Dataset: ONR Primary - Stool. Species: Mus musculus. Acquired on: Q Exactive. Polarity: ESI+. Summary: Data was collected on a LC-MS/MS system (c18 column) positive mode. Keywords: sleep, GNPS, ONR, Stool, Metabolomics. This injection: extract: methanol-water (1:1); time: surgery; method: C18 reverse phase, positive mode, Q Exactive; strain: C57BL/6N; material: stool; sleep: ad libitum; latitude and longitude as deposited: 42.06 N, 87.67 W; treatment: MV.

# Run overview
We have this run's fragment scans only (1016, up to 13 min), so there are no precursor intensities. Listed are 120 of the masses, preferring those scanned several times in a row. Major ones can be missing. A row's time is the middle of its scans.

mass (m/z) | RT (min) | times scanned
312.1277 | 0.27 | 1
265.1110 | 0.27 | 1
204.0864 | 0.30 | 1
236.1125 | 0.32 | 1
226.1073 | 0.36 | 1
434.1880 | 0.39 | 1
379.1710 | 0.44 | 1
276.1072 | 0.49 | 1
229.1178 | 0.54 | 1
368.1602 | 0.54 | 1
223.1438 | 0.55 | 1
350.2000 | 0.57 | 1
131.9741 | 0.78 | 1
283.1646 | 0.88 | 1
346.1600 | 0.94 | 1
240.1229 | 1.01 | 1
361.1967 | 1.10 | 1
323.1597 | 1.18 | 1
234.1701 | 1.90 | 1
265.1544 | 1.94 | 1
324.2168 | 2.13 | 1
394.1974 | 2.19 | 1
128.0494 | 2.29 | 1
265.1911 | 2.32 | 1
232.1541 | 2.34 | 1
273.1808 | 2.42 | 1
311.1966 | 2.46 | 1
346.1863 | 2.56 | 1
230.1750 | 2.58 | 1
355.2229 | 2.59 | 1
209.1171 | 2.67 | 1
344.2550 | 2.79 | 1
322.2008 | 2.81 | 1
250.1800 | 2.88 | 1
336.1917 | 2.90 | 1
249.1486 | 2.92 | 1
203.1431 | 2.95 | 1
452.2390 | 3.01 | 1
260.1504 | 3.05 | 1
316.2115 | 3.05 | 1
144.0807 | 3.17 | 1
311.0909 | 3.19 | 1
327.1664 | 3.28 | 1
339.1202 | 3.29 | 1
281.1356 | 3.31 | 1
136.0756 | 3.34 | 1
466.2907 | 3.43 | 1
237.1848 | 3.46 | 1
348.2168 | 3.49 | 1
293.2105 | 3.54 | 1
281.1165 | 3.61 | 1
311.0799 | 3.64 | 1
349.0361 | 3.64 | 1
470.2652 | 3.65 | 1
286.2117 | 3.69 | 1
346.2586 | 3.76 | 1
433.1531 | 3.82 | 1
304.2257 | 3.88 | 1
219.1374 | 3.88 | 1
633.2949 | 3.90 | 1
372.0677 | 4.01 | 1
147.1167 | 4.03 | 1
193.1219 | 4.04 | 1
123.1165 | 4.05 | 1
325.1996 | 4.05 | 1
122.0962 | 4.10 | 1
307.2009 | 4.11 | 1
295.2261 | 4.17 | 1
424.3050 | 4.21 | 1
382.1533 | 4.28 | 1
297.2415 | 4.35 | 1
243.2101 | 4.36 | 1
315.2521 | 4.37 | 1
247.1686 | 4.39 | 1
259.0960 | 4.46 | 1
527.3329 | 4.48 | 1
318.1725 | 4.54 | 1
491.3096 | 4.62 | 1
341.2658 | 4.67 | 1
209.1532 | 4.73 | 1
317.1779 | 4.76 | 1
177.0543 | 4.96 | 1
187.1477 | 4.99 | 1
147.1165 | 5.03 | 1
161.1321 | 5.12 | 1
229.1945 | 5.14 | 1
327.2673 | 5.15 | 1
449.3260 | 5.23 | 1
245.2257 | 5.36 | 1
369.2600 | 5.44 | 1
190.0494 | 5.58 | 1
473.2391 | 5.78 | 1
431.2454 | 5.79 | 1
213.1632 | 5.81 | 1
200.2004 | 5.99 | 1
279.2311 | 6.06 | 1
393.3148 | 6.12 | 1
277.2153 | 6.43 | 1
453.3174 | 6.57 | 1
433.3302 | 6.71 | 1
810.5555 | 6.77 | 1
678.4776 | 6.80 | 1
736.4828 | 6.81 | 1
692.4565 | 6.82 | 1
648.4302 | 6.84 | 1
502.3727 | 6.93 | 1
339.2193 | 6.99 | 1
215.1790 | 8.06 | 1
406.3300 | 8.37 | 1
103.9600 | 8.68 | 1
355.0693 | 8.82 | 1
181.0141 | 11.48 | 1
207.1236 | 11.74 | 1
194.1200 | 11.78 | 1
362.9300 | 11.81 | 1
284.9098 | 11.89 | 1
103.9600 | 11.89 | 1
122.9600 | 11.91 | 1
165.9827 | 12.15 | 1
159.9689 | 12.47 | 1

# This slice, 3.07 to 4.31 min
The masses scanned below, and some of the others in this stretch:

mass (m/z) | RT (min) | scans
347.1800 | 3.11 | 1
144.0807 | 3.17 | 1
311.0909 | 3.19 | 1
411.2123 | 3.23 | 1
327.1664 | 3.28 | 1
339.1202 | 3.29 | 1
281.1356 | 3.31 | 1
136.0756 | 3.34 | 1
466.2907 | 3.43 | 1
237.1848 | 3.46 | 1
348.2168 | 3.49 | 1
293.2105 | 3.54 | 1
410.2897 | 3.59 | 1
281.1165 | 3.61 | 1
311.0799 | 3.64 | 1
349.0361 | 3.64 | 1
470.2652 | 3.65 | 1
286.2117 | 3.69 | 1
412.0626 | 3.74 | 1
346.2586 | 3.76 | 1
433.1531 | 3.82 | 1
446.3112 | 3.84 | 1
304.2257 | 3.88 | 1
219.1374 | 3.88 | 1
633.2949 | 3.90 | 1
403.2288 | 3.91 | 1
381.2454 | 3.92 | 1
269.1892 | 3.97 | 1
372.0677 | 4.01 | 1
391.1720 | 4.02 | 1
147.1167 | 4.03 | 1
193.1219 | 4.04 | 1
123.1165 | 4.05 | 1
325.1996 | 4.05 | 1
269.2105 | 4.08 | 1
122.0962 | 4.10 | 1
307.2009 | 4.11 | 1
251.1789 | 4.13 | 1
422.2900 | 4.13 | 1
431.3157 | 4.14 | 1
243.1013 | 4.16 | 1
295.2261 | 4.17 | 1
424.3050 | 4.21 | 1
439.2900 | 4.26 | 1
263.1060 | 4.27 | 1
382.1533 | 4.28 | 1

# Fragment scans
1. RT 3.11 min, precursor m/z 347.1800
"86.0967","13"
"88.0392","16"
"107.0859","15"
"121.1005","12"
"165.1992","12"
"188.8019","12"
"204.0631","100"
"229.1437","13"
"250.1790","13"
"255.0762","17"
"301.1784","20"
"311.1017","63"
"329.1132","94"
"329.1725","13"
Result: Low-mass fragments fit 121.1005 C9H13+, 107.0859 C8H11+, 88.0392 C3H6NO2+, 86.0967 C5H12N+.

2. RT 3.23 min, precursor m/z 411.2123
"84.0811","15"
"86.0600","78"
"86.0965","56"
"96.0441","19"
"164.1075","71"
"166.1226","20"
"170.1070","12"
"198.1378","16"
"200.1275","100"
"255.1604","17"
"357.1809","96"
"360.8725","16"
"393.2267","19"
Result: Likely formula C20H30N2O7 ([M+H]+, ion C20H31N2O7+). This scan alone may not settle the call.
Peak formulas, by exact mass: 84.0811 C5H10N+; 86.0600 C4H8NO+; 86.0965 C5H12N+; 96.0441 C5H6NO+; 164.1075 C10H14NO+; 166.1226 C10H16NO+; 200.1275 C10H18NO3+; 255.1604 C17H21NO+•; 357.1809 C20H25N2O4+

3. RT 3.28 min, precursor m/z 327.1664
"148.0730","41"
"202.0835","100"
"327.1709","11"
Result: Best ion formula, uncertain: C17H24N2NaO3+.
Peak formulas, by exact mass: 148.0730 C7H11NNaO+; 202.0835 C10H13NNaO2+; 327.1709 C17H24N2NaO3+ (precursor)

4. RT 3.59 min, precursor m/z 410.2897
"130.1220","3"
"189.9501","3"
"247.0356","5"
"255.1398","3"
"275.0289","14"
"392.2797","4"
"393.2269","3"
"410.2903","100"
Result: Best ion formula, uncertain: C23H40NO5+. This scan alone may not settle the call.

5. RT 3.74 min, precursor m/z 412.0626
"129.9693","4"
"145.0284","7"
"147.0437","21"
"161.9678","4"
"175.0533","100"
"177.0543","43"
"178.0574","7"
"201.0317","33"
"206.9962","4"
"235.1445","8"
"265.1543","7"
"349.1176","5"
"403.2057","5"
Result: Ranked ion formulas (unconfirmed): C18H20Cl2N3O2S+ 0.09.

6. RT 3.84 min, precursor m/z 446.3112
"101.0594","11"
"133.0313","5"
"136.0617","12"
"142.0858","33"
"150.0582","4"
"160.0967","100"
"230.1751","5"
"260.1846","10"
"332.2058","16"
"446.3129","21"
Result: Best ion formula, uncertain: C23H44NO7+.
Structure candidates for C23H43NO7 [M+H]+, most likely first: CCC1CCC(C)C(OC2C(C)CC(C)C(OC3OCC(C)(O)C(NC)C3O)C2O)O1 (33%); other (67%)
Peak formulas, by exact mass: 101.0594 C5H9O2+; 142.0858 C7H12NO2+; 160.0967 C7H14NO3+; 230.1751 C12H24NO3+; 260.1846 C13H26NO4+; 332.2058 C16H30NO6+; 446.3129 C23H44NO7+ (precursor)

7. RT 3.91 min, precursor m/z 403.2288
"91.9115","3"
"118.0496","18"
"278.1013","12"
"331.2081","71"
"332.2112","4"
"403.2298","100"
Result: Likely formula C18H36O8 ([M+Na]+, ion C18H36NaO8+). Class: Carboxylic acids and derivatives.
Peak formulas, by exact mass: 331.2081 C15H32NaO6+; 403.2298 C18H36NaO8+ (precursor)

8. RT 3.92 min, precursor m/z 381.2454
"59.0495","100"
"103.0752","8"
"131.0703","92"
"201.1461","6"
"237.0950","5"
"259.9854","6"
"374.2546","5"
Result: Comes out with scan 7, and the two masses fit one molecule, C18H36O8, as [M+Na]+ there and [M+H]+ here. So this ion is probably C18H37O8+.
Structure candidates for C18H36O8 [M+H]+, most likely first: CC(O)COC(C)COC(C)COC(C)COC(C)COC(C)C(=O)O (in silico) (18%); CC(O)COC(C)COC(C)COC(C)C(=O)OC(C)COC(C)CO (5%); CC(O)COC(C)COC(C)COC(C)COC(C)COCCC(=O)O (3%); other (74%)
Peak formulas, by exact mass: 59.0495 C3H7O+; 103.0752 C5H11O2+; 131.0703 C6H11O3+

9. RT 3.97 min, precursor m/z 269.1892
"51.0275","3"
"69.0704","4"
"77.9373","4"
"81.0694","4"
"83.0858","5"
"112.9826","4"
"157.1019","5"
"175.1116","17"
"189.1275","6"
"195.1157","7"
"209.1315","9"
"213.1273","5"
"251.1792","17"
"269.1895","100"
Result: Ion formula C19H25O+; adduct and structure open. This scan alone may not settle the call.
Peak formulas, by exact mass: 69.0704 C5H9+; 81.0694 C6H9+; 83.0858 C6H11+; 157.1019 C12H13+; 175.1116 C12H15O+; 189.1275 C13H17O+; 195.1157 C15H15+; 209.1315 C16H17+; 213.1273 C15H17O+; 251.1792 C19H23+; 269.1895 C19H25O+ (precursor)

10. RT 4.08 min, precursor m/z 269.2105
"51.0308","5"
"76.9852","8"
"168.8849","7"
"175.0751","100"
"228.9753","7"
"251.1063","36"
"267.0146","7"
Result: Best ion formula, uncertain: C16H29O3+. This ion alone may not settle the call. Much of the strong signal is not assigned to this ion.

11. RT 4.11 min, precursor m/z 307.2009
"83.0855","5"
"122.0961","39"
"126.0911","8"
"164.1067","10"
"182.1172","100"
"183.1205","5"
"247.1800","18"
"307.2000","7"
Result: Best ion formula, uncertain: C17H27N2O3+.
Peak formulas, by exact mass: 83.0855 C6H11+; 122.0961 C8H12N+; 126.0911 C7H12NO+; 164.1067 C10H14NO+; 182.1172 C10H16NO2+; 247.1800 C15H23N2O+; 307.2000 C17H27N2O3+ (precursor)

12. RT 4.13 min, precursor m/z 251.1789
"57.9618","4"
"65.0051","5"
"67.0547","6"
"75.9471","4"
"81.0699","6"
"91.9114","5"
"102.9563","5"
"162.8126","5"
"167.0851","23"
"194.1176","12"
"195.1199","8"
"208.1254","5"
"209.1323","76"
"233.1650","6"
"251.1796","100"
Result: Ion formula C19H23+; adduct and structure open. This scan alone may not settle the call.
Peak formulas, by exact mass: 67.0547 C5H7+; 81.0699 C6H9+; 167.0851 C13H11+; 209.1323 C16H17+; 251.1796 C19H23+ (precursor)

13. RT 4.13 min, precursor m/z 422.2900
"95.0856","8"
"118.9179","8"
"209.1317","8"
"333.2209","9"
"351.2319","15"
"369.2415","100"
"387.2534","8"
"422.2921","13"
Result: Ion formula C24H40NO5+; adduct and structure open. Class: Steroids and steroid derivatives.
Structure candidates for C24H36O5 [M+NH4]+, most likely first: 6,7-diketolithocholic acid, CC(CCC(=O)O)C1CCC2C3C(=O)C(=O)C4CC(O)CCC4(C)C3CCC12C (13%); 3a-7,12-diketo-cholanic-acid, CC(CCC(=O)O)C1CCC2C3C(=O)CC4CC(O)CCC4(C)C3CC(=O)C12C (11%); other (76%)
Peak formulas, by exact mass: 95.0856 C7H11+; 209.1317 C16H17+; 333.2209 C24H29O+; 351.2319 C24H31O2+; 369.2415 C24H33O3+; 387.2534 C24H35O4+; 422.2921 C24H40NO5+ (precursor)

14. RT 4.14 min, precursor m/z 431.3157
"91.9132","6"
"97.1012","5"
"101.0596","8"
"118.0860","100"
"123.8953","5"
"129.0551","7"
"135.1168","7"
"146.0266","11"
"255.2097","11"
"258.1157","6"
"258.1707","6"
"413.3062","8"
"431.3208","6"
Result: Best ion formula, uncertain: C27H43O4+. This scan alone may not settle the call. Much of the strong signal is not assigned to this ion.

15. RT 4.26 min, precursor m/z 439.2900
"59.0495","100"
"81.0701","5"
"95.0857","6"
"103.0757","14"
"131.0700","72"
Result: Likely formula C21H42O9 ([M+H]+, ion C21H43O9+). Class: Organooxygen compounds.
Structure candidates for C21H42O9 [M+H]+, most likely first: CC(O)COC(C)COC(C)COC(C)COC(C)COC(C)COC(C)C(=O)O (in silico) (17%); CC(O)COC(C)COC(C)COC(C)COC(C)COC(C)COCCC(=O)O (8%); other (75%)
Peak formulas, by exact mass: 59.0495 C3H7O+; 81.0701 C6H9+; 95.0857 C7H11+; 103.0757 C5H11O2+; 131.0700 C6H11O3+

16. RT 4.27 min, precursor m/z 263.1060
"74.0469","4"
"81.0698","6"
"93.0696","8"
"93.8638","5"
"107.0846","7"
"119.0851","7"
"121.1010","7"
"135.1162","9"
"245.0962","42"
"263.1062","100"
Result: Ion formula C18H15O2+; adduct and structure open.
Peak formulas, by exact mass: 81.0698 C6H9+; 93.0696 C7H9+; 245.0962 C18H13O+; 263.1062 C18H15O2+ (precursor)

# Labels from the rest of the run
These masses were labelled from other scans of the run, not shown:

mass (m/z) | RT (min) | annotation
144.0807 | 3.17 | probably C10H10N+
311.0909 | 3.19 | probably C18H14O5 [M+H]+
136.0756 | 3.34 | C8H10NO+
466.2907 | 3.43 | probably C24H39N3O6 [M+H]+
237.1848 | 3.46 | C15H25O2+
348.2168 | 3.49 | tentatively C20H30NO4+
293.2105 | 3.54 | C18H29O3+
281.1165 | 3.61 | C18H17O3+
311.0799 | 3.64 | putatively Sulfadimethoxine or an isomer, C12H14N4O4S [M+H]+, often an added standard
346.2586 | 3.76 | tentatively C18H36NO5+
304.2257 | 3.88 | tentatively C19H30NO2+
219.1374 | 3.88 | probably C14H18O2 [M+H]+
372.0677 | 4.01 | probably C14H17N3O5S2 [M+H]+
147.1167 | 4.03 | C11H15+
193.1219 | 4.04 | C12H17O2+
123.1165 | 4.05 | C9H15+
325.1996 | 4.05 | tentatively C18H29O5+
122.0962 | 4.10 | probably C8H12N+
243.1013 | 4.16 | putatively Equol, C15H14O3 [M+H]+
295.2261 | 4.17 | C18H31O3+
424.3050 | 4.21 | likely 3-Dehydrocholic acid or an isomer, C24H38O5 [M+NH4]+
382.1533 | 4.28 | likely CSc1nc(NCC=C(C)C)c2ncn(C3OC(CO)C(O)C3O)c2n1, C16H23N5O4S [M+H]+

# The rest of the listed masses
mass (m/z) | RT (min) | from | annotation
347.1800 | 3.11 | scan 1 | no label
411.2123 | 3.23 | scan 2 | probably C20H30N2O7 [M+H]+
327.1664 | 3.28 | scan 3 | tentatively C17H24N2NaO3+
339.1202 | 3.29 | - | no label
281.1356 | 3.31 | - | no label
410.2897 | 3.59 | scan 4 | tentatively C23H40NO5+
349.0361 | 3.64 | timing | probably [M+K]+ of the molecule that gives 311.0799 (putatively Sulfadimethoxine or an isomer), often an added standard
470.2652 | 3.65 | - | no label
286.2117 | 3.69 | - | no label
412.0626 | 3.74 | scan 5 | no label
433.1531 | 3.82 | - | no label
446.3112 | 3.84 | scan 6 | tentatively C23H44NO7+
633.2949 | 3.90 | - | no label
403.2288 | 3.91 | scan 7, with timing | probably [M+Na]+ of the molecule that gives 381.2454 (C18H36O8)
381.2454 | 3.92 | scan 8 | probably C18H36O8 [M+H]+
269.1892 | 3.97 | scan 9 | probably C19H25O+
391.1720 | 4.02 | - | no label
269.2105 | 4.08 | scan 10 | tentatively C16H29O3+ (the spectrum may be mixed)
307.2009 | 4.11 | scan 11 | tentatively C17H27N2O3+
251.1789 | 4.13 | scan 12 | probably C19H23+
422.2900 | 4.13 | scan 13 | C24H40NO5+
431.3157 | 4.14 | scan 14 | tentatively C27H43O4+ (the spectrum may be mixed)
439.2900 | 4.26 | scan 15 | probably C21H42O9 [M+H]+
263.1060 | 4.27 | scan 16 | C18H15O2+

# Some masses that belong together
- At 3.64 min, 2 masses probably come from one molecule, putatively Sulfadimethoxine or an isomer (C12H14N4O4S), often an added standard: 311.0799 [M+H]+ and 349.0361 [M+K]+.
- At 3.92 min, 2 masses probably come from one molecule, C18H36O8: 381.2454 [M+H]+ and 403.2288 [M+Na]+.